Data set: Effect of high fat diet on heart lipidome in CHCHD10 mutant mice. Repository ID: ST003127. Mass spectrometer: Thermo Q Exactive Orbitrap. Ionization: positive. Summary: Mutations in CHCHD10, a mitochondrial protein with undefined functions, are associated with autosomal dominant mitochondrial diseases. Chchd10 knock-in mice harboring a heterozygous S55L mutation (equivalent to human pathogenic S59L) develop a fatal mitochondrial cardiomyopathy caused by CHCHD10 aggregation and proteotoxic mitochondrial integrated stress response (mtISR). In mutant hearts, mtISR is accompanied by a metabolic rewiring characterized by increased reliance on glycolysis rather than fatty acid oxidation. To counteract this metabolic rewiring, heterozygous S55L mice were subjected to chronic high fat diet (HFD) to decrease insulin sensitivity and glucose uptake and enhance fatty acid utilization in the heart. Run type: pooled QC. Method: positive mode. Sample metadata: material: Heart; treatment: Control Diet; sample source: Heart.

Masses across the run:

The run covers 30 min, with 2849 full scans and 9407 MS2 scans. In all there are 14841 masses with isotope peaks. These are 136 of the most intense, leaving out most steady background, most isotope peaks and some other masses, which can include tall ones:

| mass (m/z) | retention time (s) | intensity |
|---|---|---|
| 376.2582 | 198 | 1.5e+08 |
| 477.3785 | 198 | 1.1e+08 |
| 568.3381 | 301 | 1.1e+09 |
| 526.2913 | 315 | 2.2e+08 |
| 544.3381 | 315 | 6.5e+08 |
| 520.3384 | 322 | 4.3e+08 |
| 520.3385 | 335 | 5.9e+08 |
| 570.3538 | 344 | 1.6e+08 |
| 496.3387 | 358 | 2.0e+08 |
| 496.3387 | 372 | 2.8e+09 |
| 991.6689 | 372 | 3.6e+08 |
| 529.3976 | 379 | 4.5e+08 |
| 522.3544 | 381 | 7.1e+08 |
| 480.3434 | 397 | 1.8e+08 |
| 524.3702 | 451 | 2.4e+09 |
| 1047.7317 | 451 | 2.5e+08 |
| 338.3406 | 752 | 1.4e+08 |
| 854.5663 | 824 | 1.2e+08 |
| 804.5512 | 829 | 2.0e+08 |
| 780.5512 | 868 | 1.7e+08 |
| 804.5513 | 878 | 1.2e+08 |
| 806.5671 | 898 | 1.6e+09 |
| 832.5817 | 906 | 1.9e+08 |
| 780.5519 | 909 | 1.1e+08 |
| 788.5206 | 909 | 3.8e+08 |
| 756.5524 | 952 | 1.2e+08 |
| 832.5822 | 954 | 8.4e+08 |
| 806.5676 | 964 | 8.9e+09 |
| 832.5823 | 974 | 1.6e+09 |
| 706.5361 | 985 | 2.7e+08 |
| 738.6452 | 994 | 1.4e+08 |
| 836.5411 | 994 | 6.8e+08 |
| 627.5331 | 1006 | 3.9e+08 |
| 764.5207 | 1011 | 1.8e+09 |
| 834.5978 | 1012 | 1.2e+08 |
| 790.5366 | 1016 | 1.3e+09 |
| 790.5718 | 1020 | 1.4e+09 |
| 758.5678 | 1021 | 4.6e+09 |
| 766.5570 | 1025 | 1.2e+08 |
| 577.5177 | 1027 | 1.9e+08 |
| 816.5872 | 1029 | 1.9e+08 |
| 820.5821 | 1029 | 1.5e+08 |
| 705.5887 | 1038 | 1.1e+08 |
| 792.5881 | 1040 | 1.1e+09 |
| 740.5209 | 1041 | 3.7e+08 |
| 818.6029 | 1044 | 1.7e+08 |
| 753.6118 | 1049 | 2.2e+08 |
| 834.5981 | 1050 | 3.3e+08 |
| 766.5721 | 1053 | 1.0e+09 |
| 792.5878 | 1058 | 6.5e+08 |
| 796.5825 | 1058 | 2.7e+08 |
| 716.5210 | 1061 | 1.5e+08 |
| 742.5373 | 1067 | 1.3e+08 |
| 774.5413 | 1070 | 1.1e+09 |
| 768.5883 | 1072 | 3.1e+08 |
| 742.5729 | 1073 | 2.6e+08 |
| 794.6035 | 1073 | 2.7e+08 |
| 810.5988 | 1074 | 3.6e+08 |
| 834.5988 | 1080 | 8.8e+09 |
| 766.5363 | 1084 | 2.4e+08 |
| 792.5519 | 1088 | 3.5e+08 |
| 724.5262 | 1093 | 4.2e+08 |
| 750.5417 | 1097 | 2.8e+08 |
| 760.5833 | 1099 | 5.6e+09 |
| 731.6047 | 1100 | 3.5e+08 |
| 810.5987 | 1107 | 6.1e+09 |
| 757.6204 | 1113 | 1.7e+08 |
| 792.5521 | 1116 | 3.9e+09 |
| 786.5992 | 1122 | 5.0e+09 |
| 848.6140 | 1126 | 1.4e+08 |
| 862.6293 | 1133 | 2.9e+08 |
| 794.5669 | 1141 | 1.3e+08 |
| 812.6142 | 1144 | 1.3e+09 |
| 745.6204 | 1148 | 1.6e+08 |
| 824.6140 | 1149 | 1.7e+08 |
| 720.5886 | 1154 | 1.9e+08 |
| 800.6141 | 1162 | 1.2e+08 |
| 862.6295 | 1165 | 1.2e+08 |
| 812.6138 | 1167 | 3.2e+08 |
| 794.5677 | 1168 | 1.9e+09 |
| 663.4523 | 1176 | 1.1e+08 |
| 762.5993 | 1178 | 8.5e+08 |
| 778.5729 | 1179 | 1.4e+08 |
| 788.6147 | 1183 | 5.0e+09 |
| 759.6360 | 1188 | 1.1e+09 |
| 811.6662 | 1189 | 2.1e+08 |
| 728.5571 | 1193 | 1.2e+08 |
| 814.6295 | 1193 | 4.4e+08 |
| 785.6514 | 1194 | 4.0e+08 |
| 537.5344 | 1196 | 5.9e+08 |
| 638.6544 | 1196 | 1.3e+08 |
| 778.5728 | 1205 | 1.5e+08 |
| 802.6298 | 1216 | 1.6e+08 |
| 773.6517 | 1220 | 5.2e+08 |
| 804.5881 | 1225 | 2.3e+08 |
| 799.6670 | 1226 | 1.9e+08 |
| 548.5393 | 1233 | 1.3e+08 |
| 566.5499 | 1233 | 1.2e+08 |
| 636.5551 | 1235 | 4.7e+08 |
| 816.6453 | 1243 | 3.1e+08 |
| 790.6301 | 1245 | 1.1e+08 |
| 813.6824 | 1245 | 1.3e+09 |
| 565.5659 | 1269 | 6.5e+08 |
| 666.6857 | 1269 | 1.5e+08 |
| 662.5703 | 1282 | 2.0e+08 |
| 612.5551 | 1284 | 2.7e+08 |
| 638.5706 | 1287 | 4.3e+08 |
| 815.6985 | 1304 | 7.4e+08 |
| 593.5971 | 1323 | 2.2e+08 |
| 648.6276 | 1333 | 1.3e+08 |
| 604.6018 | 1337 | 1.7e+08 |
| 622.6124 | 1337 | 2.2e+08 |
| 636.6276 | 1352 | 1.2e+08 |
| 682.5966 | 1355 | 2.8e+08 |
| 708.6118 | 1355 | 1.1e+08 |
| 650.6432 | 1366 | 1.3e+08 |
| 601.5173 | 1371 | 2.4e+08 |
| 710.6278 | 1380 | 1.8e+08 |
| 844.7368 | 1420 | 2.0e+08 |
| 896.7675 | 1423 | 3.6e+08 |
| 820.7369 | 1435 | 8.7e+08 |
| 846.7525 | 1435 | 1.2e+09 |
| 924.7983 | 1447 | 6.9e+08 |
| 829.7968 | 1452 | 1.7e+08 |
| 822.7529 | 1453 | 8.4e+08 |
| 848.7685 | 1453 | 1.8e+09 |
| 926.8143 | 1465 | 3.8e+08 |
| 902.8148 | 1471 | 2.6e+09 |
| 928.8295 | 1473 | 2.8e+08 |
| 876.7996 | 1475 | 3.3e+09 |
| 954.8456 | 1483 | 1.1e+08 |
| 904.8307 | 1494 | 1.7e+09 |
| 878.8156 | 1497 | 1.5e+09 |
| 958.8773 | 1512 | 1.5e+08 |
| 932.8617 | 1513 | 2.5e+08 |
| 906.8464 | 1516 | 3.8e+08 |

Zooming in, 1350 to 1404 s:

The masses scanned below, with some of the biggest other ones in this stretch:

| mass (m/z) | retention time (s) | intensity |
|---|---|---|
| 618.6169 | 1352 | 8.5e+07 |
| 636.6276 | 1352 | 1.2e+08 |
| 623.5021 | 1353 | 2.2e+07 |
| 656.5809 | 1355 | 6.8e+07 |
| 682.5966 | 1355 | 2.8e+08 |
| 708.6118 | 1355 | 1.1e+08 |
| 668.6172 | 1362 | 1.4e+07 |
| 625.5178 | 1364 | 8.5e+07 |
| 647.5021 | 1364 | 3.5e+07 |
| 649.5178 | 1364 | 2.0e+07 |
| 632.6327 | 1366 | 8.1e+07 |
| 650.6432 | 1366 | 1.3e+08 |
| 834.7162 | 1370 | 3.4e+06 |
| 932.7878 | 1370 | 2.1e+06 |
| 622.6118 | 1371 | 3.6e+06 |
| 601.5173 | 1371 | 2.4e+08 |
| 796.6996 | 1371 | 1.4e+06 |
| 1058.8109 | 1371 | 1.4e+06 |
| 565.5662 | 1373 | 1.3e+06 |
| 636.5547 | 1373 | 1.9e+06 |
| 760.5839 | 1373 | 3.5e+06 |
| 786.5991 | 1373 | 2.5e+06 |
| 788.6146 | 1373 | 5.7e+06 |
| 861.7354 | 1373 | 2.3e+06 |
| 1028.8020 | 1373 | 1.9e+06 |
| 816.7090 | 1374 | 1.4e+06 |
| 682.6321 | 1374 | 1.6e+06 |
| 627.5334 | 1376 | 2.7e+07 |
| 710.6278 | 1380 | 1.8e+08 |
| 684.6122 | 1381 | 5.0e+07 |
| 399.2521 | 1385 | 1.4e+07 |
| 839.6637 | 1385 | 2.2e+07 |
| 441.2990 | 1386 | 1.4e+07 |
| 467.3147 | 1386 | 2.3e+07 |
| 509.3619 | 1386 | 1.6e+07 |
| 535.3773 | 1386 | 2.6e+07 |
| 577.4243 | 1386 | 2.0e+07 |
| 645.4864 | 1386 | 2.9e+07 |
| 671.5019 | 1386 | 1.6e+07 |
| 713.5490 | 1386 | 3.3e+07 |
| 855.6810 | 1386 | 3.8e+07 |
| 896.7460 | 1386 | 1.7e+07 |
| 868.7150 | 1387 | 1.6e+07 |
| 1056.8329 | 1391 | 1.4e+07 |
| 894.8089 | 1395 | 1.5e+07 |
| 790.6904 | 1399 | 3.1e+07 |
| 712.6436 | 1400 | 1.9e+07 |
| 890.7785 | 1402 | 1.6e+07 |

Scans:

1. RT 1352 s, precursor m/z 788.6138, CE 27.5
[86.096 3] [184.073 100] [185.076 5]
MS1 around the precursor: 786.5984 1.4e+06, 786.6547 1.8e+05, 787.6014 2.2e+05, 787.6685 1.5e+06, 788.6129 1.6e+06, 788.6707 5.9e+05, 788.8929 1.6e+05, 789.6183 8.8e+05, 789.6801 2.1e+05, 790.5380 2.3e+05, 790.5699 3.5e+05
Fragments are those of a phosphatidylcholine. Mass fits PC 36:1, C44H86NO8P, as [M+H]+. Only the total of carbons and double bonds is known.

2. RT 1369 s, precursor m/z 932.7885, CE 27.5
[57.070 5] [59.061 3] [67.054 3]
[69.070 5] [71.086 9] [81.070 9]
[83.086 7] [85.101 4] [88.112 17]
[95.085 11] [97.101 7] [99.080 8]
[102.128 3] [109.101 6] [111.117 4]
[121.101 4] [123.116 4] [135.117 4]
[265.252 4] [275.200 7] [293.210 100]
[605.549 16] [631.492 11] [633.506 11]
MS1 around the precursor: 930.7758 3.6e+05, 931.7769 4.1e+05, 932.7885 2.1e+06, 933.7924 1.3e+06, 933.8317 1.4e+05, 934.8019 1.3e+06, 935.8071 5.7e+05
Best ion formula, uncertain: C57H106NO8+.
Annotated peaks: 57.070 C4H9+; 69.070 C5H9+; 71.086 C5H11+; 81.070 C6H9+; 83.086 C6H11+; 95.085 C7H11+; 97.101 C7H13+; 99.080 C6H11O+; 109.101 C8H13+; 121.101 C9H13+; 135.117 C10H15+; 275.200 C18H27O2+; 293.210 C18H29O3+; 605.549 C39H73O4+; 631.492 C39H67O6+; 633.506 C39H69O6+

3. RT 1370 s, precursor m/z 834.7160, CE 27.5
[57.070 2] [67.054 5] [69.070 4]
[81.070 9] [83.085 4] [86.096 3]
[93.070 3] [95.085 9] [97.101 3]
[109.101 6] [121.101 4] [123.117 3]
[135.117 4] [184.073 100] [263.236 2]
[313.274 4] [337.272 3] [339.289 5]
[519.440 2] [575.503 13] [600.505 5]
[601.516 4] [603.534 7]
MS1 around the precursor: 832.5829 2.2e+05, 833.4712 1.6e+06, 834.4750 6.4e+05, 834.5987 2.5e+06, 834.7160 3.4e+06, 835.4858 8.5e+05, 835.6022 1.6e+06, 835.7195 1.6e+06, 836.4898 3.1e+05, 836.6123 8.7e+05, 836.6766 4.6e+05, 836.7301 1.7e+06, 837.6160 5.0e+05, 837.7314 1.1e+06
Fragments with one fitting formula: 109.101 C8H13+, 95.085 C7H11+, 81.070 C6H9+. No confident formula. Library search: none.

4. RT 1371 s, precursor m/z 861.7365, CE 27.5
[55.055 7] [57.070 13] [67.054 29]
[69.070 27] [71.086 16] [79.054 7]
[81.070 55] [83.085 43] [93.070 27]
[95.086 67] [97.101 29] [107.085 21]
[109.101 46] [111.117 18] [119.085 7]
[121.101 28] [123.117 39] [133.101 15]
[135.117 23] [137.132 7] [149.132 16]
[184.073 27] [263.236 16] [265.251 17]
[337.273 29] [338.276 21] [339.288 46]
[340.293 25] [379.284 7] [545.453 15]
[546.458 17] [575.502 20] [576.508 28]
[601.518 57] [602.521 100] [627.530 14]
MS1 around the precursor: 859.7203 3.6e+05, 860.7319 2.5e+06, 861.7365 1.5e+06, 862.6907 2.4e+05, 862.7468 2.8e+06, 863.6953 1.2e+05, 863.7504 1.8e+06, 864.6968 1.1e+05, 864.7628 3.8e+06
Fragments with one fitting formula: 149.132 C11H17+, 137.132 C10H17+, 135.117 C10H15+, 133.101 C10H13+, 123.117 C9H15+, 121.101 C9H13+, 119.085 C9H11+, 111.117 C8H15+, 109.101 C8H13+, 107.085 C8H11+, 97.101 C7H13+, 95.086 C7H11+, 93.070 C7H9+, 83.085 C6H11+, 81.070 C6H9+, 79.054 C6H7+, 71.086 C5H11+, 69.070 C5H9+, 67.054 C5H7+, 57.070 C4H9+, 55.055 C4H7+. No confident formula. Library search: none.

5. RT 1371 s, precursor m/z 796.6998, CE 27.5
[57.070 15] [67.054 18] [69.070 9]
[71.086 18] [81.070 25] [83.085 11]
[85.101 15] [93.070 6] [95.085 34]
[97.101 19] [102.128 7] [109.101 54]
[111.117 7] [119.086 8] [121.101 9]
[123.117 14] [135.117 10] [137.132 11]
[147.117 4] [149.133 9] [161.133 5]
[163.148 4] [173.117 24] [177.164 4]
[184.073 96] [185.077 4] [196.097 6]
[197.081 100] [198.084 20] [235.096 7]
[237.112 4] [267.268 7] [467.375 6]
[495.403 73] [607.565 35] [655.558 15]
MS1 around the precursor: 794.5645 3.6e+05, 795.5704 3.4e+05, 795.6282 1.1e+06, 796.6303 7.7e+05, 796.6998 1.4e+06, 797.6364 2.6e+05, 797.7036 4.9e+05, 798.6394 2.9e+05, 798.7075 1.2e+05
Fragments with one fitting formula: 173.117 C9H17O3+, 161.133 C12H17+, 149.133 C11H17+, 137.132 C10H17+, 135.117 C10H15+, 123.117 C9H15+, 121.101 C9H13+, 119.086 C9H11+, 111.117 C8H15+, 109.101 C8H13+, 102.128 C6H16N+, 97.101 C7H13+, 95.085 C7H11+, 93.070 C7H9+, 85.101 C6H13+, 83.085 C6H11+, 81.070 C6H9+, 71.086 C5H11+, 69.070 C5H9+, 67.054 C5H7+, 57.070 C4H9+. No confident formula. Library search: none.

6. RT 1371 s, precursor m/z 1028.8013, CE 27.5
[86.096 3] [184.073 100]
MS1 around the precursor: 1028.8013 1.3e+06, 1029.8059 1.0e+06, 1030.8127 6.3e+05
Likely the lipid PC 54:7 (C62H110NO8P, [M+H]+).

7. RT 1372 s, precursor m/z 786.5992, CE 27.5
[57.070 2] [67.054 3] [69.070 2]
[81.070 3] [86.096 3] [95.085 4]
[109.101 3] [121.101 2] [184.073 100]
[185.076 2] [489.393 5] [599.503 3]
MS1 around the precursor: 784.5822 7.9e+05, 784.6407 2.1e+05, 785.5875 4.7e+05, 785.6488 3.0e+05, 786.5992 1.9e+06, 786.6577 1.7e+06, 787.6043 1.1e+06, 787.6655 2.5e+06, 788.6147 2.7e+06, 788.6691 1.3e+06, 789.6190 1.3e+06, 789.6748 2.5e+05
Level 3: PC 36:2 | C44H84NO8P | [M+H]+. Only the total of carbons and double bonds is known.
Annotated peaks: 489.393 C31H53O4+

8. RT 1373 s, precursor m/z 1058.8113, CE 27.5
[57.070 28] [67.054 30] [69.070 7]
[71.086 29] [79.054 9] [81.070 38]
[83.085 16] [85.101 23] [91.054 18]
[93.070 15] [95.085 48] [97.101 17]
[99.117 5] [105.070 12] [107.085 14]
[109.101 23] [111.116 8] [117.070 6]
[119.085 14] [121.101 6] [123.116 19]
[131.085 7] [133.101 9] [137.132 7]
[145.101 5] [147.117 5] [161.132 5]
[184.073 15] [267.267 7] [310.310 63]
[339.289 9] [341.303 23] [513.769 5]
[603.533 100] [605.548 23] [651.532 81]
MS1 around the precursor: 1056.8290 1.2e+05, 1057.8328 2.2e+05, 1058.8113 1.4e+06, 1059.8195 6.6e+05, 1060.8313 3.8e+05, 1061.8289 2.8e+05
Fragments with one fitting formula: 161.132 C12H17+, 137.132 C10H17+, 133.101 C10H13+, 131.085 C10H11+, 123.116 C9H15+, 121.101 C9H13+, 119.085 C9H11+, 117.070 C9H9+, 111.116 C8H15+, 109.101 C8H13+, 107.085 C8H11+, 105.070 C8H9+, 99.117 C7H15+, 97.101 C7H13+, 95.085 C7H11+, 93.070 C7H9+, 91.054 C7H7+, 85.101 C6H13+, 83.085 C6H11+, 81.070 C6H9+, 79.054 C6H7+, 71.086 C5H11+, 69.070 C5H9+, 67.054 C5H7+, 57.070 C4H9+. Possible markers: 91.054 (benzyl or tropylium). No confident formula. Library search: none.

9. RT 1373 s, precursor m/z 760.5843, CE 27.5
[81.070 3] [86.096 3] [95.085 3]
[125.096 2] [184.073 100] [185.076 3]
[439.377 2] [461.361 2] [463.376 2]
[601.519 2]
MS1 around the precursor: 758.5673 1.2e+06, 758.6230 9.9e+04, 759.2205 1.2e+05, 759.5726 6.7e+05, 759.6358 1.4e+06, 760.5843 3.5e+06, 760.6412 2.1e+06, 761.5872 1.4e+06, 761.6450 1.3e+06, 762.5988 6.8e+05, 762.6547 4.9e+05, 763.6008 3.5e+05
Fragments are those of a phosphatidylcholine. Mass fits PC 34:1, C42H82NO8P, as [M+H]+.

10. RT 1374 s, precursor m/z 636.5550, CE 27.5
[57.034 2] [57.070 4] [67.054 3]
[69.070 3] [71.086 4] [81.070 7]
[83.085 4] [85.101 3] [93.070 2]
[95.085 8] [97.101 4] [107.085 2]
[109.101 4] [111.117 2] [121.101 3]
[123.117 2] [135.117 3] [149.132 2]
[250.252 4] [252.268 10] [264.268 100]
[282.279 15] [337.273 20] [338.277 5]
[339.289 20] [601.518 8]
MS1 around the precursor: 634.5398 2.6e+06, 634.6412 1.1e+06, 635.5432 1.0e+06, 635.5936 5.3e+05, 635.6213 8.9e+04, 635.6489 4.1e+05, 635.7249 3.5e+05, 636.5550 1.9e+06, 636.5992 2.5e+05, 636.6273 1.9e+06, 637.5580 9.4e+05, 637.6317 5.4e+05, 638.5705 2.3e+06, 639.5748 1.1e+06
Ion formula C39H74NO5+; adduct and structure open. Class: Glycerolipids.
Annotated peaks: 57.070 C4H9+; 81.070 C6H9+; 83.085 C6H11+; 95.085 C7H11+; 109.101 C8H13+; 250.252 C17H32N+; 252.268 C17H34N+; 264.268 C18H34N+; 282.279 C18H36NO+; 337.273 C21H37O3+; 339.289 C21H39O3+; 601.518 C39H69O4+ (H2O + NH3 lost)

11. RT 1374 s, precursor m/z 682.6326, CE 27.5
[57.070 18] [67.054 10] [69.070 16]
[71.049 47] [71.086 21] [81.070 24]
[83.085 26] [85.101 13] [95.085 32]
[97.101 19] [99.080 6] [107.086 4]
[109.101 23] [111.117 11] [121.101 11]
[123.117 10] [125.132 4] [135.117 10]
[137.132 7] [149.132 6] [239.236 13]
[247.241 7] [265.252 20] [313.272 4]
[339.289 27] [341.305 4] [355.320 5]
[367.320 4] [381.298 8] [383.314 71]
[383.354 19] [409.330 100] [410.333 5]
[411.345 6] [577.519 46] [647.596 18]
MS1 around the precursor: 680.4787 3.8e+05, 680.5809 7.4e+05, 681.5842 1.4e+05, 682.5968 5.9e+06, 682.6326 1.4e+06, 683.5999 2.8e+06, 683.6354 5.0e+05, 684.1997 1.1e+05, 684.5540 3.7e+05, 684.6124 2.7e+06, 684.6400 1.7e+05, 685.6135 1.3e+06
Best ion formula, uncertain: C42H84NO5+. The spectrum may be mixed.
Annotated peaks: 57.070 C4H9+; 67.054 C5H7+; 69.070 C5H9+; 71.049 C4H7O+; 71.086 C5H11+; 81.070 C6H9+; 83.085 C6H11+; 85.101 C6H13+; 95.085 C7H11+; 97.101 C7H13+; 99.080 C6H11O+; 109.101 C8H13+; 111.117 C8H15+; 121.101 C9H13+; 123.117 C9H15+; 135.117 C10H15+; 137.132 C10H17+; 149.132 C11H17+; 239.236 C16H31O+; 247.241 C18H31+; 265.252 C18H33O+; 339.289 C21H39O3+; 341.305 C21H41O3+; 355.320 C22H43O3+; 367.320 C23H43O3+; 383.314 C23H43O4+; 411.345 C25H47O4+; 647.596 C42H79O4+ (H2O + NH3 lost)

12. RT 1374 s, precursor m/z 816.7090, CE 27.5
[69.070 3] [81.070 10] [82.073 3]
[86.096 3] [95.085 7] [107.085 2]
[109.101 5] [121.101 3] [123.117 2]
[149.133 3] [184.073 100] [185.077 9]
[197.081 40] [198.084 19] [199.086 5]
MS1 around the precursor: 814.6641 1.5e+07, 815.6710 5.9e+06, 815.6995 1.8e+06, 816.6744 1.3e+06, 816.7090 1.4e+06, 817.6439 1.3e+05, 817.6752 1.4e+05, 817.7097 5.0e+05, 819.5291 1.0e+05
Fragments with one fitting formula: 95.085 C7H11+, 81.070 C6H9+. No confident formula. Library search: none.

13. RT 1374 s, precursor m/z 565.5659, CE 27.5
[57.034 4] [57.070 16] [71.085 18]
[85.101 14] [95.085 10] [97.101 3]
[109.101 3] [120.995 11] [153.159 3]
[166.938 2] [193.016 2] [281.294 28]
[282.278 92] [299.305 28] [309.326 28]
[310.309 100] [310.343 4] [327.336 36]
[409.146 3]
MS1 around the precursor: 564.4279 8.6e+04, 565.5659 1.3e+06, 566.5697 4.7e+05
[M+H]+ of C36H72N2O2; probably N-[2-(hexadecanoylamino)ethyl]octadecanamide, CCCCCCCCCCCCCCCCCC(=O)NCCNC(=O)CCCCCCCCCCCCCCC or a near isomer.
Annotated peaks: 57.034 C3H5O+; 57.070 C4H9+; 71.085 C5H11+; 85.101 C6H13+; 95.085 C7H11+; 281.294 C18H37N2+; 282.278 C18H36NO+; 299.305 C18H39N2O+; 309.326 C20H41N2+; 310.309 C20H40NO+; 327.336 C20H43N2O+

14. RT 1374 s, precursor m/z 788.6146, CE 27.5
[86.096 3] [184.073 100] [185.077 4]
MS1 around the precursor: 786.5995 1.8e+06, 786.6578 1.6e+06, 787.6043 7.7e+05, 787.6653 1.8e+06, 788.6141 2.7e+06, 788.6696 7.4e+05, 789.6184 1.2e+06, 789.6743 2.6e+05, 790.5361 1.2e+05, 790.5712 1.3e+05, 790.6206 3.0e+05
Fragments are those of a phosphatidylcholine. Mass fits PC 36:1, C44H86NO8P, as [M+H]+. Sum composition; the individual chains are not resolved.

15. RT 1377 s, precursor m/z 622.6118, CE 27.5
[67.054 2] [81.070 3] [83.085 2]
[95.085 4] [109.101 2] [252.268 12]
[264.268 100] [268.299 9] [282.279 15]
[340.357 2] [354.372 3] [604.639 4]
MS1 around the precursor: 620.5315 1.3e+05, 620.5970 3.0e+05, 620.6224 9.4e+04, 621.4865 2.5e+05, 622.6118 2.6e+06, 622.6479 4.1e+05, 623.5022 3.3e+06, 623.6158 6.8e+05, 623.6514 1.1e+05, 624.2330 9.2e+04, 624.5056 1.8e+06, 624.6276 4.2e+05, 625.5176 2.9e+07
The fragments point to ceramide: Cer 18:1;O2/22:0, C40H79NO3, [M+H]+.
Annotated peaks: 252.268 C17H34N+; 264.268 C18H34N+; 268.299 C18H38N+; 282.279 C18H36NO+

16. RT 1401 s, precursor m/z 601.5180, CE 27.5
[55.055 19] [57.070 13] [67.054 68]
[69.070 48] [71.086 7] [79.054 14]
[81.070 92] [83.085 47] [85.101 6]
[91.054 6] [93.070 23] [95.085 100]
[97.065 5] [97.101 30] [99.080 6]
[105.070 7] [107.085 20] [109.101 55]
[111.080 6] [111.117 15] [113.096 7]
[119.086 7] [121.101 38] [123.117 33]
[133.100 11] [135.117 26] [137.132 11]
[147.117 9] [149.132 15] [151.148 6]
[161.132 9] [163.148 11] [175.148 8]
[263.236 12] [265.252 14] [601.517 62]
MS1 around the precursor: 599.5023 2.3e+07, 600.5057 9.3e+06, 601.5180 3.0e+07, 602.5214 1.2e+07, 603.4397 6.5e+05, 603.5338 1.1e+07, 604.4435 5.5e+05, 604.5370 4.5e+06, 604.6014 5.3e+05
Ion formula C39H69O4+; adduct and structure open. Class: Glycerolipids.
Annotated peaks: 55.055 C4H7+; 57.070 C4H9+; 67.054 C5H7+; 69.070 C5H9+; 71.086 C5H11+; 79.054 C6H7+; 81.070 C6H9+; 83.085 C6H11+; 85.101 C6H13+; 91.054 C7H7+; 93.070 C7H9+; 95.085 C7H11+; 97.065 C6H9O+; 97.101 C7H13+; 99.080 C6H11O+; 105.070 C8H9+; 107.085 C8H11+; 109.101 C8H13+; 111.080 C7H11O+; 111.117 C8H15+; 113.096 C7H13O+; 119.086 C9H11+; 121.101 C9H13+; 123.117 C9H15+; 133.100 C10H13+; 135.117 C10H15+; 137.132 C10H17+; 147.117 C11H15+; 149.132 C11H17+; 151.148 C11H19+; 161.132 C12H17+; 163.148 C12H19+; 175.148 C13H19+; 263.236 C18H31O+; 265.252 C18H33O+; 601.517 precursor

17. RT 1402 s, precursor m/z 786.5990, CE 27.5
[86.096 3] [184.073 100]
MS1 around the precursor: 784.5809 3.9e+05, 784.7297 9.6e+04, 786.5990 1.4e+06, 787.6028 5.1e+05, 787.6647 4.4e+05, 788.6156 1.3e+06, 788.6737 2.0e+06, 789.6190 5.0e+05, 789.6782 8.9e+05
Ion formula C44H85NO8P+; adduct and structure open. Class: Glycerophospholipids.

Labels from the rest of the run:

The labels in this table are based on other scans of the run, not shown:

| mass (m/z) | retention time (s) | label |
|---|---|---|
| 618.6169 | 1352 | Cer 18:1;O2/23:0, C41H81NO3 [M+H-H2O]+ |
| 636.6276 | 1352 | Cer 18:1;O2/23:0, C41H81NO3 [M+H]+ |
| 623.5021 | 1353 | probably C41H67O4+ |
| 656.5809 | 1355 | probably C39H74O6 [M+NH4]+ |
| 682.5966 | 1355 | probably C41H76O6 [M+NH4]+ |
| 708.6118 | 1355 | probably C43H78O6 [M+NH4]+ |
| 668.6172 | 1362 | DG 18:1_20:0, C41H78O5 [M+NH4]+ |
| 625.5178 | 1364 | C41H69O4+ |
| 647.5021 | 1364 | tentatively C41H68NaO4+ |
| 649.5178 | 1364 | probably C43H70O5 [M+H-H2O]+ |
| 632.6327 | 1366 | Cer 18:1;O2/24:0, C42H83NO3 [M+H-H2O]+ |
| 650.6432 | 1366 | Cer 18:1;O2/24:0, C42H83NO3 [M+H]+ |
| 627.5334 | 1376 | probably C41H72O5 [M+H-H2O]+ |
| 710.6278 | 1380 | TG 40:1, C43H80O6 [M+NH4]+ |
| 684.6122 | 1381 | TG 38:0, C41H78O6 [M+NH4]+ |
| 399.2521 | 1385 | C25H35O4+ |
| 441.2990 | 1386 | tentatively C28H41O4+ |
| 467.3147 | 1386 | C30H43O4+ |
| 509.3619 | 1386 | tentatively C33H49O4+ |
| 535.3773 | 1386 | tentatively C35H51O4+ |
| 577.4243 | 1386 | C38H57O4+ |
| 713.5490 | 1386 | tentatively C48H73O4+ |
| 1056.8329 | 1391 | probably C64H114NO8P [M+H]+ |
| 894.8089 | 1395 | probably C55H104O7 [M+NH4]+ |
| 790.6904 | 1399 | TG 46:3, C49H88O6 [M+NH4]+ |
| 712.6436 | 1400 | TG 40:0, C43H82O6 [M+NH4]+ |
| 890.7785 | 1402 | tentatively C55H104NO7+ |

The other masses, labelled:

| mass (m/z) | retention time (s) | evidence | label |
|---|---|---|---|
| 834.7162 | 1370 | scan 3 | unknown |
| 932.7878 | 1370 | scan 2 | tentatively C57H106NO8+ |
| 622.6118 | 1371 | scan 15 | Cer 18:1;O2/22:0, C40H79NO3 [M+H]+ |
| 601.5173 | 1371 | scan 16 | C39H69O4+ |
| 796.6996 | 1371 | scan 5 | unknown |
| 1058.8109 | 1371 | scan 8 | unknown |
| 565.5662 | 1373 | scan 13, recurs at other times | likely N-[2-(hexadecanoylamino)ethyl]octadecanamide or an isomer, C36H72N2O2 [M+H]+, usually a lab contaminant (perhaps background, or a peak's tail) |
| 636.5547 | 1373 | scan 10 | C39H74NO5+ |
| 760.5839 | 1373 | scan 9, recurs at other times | PC 34:1, C42H82NO8P [M+H]+ (perhaps background, or a peak's tail) |
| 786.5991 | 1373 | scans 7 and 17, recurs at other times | PC 36:2, C44H84NO8P [M+H]+ (perhaps background, or a peak's tail) |
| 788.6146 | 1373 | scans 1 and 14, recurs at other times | PC 36:1, C44H86NO8P [M+H]+ (perhaps background, or a peak's tail) |
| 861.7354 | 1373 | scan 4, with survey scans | probably an isotope peak of 860.7318 |
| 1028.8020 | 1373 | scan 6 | likely PC 54:7, C62H110NO8P [M+H]+ |
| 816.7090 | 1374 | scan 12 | unknown |
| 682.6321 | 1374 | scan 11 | tentatively C42H84NO5+ (the spectrum may be mixed) |
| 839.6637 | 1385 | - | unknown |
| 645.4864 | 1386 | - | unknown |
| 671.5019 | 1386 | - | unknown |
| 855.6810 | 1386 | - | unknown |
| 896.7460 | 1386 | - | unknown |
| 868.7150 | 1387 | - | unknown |